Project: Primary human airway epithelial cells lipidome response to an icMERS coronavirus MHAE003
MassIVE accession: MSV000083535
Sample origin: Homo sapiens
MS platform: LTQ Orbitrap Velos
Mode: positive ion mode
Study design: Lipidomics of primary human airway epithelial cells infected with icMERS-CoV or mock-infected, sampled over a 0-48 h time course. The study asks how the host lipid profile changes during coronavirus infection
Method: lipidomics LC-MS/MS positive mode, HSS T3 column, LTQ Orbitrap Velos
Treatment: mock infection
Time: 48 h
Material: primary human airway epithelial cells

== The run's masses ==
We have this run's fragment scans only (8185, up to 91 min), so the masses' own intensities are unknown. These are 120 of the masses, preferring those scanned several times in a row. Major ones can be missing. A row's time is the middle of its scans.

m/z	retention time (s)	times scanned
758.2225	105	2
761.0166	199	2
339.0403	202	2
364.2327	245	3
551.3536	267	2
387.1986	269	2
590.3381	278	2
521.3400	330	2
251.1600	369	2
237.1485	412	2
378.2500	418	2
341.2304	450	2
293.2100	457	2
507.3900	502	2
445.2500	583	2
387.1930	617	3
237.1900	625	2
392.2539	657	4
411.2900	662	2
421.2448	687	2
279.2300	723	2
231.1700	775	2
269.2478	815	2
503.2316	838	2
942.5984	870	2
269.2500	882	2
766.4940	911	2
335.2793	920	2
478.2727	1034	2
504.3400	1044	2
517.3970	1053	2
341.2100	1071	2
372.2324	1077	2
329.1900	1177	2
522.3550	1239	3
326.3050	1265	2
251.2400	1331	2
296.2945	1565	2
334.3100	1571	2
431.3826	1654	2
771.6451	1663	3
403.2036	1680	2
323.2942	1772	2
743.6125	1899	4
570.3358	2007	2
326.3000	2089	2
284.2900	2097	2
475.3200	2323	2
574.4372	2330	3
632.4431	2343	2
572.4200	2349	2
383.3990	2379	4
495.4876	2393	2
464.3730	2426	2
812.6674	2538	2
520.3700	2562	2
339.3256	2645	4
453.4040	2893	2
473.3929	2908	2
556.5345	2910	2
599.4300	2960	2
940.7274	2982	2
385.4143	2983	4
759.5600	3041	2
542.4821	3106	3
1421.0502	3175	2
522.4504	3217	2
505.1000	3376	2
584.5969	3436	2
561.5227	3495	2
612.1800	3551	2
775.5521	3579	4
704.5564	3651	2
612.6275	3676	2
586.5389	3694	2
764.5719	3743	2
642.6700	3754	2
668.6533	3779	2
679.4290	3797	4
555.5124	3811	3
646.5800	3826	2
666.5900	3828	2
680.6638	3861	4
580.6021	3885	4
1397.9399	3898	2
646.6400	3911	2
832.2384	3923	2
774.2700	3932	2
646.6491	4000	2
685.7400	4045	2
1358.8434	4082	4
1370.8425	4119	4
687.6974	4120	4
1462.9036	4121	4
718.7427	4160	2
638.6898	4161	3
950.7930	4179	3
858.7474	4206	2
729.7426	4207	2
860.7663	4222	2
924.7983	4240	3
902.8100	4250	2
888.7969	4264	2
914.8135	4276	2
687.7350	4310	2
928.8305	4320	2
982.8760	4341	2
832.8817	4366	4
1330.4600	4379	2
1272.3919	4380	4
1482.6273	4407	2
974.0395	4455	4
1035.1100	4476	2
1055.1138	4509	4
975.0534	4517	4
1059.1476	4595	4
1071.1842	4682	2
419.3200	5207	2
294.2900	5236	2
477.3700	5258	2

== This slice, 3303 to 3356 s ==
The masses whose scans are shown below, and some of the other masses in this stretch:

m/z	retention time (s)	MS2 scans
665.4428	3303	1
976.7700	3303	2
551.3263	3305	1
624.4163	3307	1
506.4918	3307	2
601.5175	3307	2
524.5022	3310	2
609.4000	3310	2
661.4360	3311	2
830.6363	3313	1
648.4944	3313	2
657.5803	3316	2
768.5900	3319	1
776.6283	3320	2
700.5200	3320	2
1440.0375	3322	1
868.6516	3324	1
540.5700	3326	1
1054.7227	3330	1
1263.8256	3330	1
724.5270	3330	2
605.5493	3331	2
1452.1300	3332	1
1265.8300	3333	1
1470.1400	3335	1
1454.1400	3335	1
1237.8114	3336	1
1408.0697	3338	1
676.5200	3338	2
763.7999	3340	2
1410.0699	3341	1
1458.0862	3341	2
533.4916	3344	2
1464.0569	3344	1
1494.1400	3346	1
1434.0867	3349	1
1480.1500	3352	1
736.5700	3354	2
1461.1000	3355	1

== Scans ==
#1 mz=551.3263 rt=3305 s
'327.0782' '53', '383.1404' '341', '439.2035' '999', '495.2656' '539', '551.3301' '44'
[M+H]+ of C34H47O4P; a weak lead is bis(2,4-ditert-butylphenyl) phenyl phosphate, CC(C)(C)c1ccc(OP(=O)(Oc2ccccc2)Oc2ccc(C(C)(C)C)cc2C(C)(C)C)c(C(C)(C)C)c1 or something close to it.
Chance of each structure for C34H47O4P [M+H]+: bis(2,4-ditert-butylphenyl) phenyl phosphate, CC(C)(C)c1ccc(OP(=O)(Oc2ccccc2)Oc2ccc(C(C)(C)C)cc2C(C)(C)C)c(C(C)(C)C)c1, p=0.34; other, p=0.66
Annotated peaks: 551.3301 C34H48O4P+ (precursor); 495.2656 C30H40O4P+ (loss of C4H8); 439.2035 C26H32O4P+; 383.1404 C22H24O4P+; 327.0782 C18H16O4P+

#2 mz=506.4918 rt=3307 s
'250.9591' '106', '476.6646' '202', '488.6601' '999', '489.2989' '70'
Composition C33H64NO2+; not identified further. A better scan would help confirm this. Much of the strong signal is not assigned to this ion.

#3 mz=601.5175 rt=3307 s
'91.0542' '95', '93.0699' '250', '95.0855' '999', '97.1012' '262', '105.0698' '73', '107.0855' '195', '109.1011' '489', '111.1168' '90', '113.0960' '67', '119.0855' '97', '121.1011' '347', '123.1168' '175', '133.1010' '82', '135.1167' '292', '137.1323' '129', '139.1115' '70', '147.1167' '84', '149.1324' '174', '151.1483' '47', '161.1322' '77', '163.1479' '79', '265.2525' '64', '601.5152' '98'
C39H69O4+; most likely C39H70O5 as [M+H-H2O]+. No structure assigned.
Annotated peaks: 601.5152 C39H69O4+ (precursor); 265.2525 C18H33O+; 163.1479 C12H19+; 161.1322 C12H17+; 151.1483 C11H19+; 149.1324 C11H17+; 147.1167 C11H15+; 139.1115 C9H15O+; 137.1323 C10H17+; 135.1167 C10H15+; 133.1010 C10H13+; 123.1168 C9H15+; 121.1011 C9H13+; 119.0855 C9H11+; 113.0960 C7H13O+; 111.1168 C8H15+; 109.1011 C8H13+; 107.0855 C8H11+; 105.0698 C8H9+; 97.1012 C7H13+; 95.0855 C7H11+; 93.0699 C7H9+; 91.0542 C7H7+

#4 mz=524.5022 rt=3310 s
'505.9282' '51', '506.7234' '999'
Ion formula probably C33H66NO3+. A better scan would help confirm this.

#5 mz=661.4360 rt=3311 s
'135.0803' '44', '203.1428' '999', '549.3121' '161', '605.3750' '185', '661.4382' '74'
Ion formula probably C42H62O4P+.
Chance of each structure for C42H61O4P [M+H]+: Cc1cc(CCCOp2oc3c(C(C)(C)C)cc(C(C)(C)C)cc3c3cc(C(C)(C)C)cc(C(C)(C)C)c3o2)cc(C(C)(C)C)c1O, p=0.43; other, p=0.57
Annotated peaks: 661.4382 C42H62O4P+ (precursor); 605.3750 C38H54O4P+ (loss of C4H8); 549.3121 C34H46O4P+; 203.1428 C14H19O+; 135.0803 C9H11O+

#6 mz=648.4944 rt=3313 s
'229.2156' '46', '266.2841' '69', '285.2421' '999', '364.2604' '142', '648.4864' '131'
Tentatively the lipid PE O-30:1 (C35H70NO7P, [M+H]+).
Annotated peaks: 364.2604 C18H39NO4P+; 285.2421 C17H33O3+; 266.2841 C18H36N+; 229.2156 C14H29O2+

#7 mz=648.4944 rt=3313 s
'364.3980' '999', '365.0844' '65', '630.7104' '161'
Composition C35H71NO7P+; not identified further. A better scan would help confirm this.

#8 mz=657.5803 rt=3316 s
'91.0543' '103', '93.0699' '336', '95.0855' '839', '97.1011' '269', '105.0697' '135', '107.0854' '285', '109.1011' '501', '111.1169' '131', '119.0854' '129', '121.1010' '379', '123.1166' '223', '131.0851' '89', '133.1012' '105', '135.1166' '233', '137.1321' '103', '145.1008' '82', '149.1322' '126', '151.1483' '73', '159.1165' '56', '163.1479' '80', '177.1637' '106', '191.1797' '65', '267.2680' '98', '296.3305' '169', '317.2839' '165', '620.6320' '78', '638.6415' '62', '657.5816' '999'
Ion formula probably C43H77O4+.
Annotated peaks: 657.5816 C43H77O4+ (precursor); 317.2839 C22H37O+; 267.2680 C18H35O+; 191.1797 C14H23+; 177.1637 C13H21+; 163.1479 C12H19+; 159.1165 C12H15+; 151.1483 C11H19+; 149.1322 C11H17+; 145.1008 C11H13+; 137.1321 C10H17+; 135.1166 C10H15+; 133.1012 C10H13+; 131.0851 C10H11+; 123.1166 C9H15+; 121.1010 C9H13+; 119.0854 C9H11+; 111.1169 C8H15+; 109.1011 C8H13+; 107.0854 C8H11+; 105.0697 C8H9+; 97.1011 C7H13+; 95.0855 C7H11+; 93.0699 C7H9+; 91.0543 C7H7+

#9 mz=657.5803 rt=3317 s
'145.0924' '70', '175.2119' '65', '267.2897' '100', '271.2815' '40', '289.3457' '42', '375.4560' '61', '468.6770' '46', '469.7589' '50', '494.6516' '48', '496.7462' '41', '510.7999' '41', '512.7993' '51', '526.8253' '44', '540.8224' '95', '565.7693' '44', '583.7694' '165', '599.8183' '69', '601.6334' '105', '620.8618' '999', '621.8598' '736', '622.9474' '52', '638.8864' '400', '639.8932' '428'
Ion formula probably C43H77O4+. A better scan would help confirm this. Much of the strong signal is not assigned to this ion.

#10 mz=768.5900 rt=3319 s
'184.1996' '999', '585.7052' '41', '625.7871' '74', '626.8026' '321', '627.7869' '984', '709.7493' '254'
Ion formula probably C44H83NO7P+. A better scan would help confirm this. Much of the strong signal is not assigned to this ion.

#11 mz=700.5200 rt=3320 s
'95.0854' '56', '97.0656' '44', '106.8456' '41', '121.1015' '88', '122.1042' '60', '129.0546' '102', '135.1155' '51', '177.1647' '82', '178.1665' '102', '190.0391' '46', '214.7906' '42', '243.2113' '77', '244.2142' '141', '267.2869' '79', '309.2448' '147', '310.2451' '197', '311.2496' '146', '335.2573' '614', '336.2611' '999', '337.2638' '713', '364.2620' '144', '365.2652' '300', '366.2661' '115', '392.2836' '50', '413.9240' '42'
Fragments with one fitting formula: 121.1015 C9H13+, 95.0854 C7H11+.

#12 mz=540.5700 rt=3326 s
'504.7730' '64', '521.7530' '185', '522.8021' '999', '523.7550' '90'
Ion formula probably C35H74NO2+.

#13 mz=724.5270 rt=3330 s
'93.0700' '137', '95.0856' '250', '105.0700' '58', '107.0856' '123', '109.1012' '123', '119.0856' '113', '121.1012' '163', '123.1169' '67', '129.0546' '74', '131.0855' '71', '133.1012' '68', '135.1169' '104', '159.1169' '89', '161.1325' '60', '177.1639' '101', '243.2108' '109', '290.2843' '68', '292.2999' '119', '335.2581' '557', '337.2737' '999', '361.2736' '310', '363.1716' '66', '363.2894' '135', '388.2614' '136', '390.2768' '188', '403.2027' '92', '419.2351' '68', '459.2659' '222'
Tentatively the lipid PE O-36:5 (C41H74NO7P, [M+H]+).
Annotated peaks: 363.2894 C23H39O3+; 363.1716 C20H28O4P+; 361.2736 C23H37O3+; 337.2737 C21H37O3+; 335.2581 C21H35O3+; 292.2999 C20H38N+; 290.2843 C20H36N+; 243.2108 C18H27+; 177.1639 C13H21+; 161.1325 C12H17+; 159.1169 C12H15+; 135.1169 C10H15+; 133.1012 C10H13+; 131.0855 C10H11+; 129.0546 C6H9O3+; 123.1169 C9H15+; 121.1012 C9H13+; 119.0856 C9H11+; 109.1012 C8H13+; 107.0856 C8H11+; 105.0700 C8H9+; 95.0856 C7H11+; 93.0700 C7H9+

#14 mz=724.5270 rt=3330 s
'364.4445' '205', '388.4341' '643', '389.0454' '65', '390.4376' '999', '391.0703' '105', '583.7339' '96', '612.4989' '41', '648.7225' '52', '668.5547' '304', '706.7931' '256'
Ion formula probably C41H75NO7P+. Much of the strong signal is not assigned to this ion.

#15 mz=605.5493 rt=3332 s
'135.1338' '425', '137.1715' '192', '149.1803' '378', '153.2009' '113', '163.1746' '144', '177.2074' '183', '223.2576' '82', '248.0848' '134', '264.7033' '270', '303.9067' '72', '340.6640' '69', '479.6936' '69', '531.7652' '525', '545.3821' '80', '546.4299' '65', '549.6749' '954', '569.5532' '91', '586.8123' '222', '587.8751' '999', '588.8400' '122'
Composition C39H73O4+; not identified further. A better scan would help confirm this.

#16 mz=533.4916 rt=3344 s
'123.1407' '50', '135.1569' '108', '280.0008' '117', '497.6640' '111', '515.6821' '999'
Composition C35H65O3+; not identified further. A better scan would help confirm this. Much of the strong signal is not assigned to this ion.

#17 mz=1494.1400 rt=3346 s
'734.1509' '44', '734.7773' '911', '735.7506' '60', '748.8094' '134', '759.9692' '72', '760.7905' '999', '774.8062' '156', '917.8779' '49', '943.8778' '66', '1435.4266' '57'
Ion formula probably C80H164N2NaO16P2+. This ion alone may not settle the call. Much of the strong signal is not assigned to this ion.

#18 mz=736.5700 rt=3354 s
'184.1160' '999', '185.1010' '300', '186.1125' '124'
Ion formula probably C43H78NO8+. A better scan would help confirm this. Much of the strong signal is not assigned to this ion.

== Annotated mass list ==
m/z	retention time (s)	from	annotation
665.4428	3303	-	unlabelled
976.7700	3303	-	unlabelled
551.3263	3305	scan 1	tentatively bis(2,4-ditert-butylphenyl) phenyl phosphate or an isomer, C34H47O4P [M+H]+, usually a lab contaminant
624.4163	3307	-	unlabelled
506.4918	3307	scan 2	probably C33H64NO2+ (the spectrum may be mixed)
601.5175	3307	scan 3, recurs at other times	probably C39H70O5 [M+H-H2O]+ (perhaps background, or a peak's tail)
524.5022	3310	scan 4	tentatively C33H66NO3+
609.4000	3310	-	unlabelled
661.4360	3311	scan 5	tentatively C42H62O4P+
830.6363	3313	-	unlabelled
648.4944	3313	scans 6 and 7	tentatively PE O-30:1, C35H70NO7P [M+H]+
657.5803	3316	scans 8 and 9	tentatively C43H77O4+
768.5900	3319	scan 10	tentatively C44H83NO7P+ (the spectrum may be mixed)
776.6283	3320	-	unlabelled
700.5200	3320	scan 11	unlabelled
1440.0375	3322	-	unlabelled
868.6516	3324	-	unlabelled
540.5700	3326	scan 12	tentatively C35H74NO2+
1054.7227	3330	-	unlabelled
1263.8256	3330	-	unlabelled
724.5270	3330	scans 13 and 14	tentatively PE O-36:5, C41H74NO7P [M+H]+
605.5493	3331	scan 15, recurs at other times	probably C39H73O4+ (perhaps background, or a peak's tail)
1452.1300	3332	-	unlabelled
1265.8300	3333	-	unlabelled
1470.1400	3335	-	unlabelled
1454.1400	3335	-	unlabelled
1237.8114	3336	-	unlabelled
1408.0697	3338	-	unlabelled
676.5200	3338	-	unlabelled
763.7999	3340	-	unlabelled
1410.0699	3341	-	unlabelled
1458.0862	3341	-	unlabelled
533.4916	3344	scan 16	probably C35H65O3+ (the spectrum may be mixed)
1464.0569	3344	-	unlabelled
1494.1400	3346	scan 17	tentatively C80H164N2NaO16P2+ (the spectrum may be mixed)
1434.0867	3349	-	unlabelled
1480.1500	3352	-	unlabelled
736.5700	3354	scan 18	tentatively C43H78NO8+ (the spectrum may be mixed)
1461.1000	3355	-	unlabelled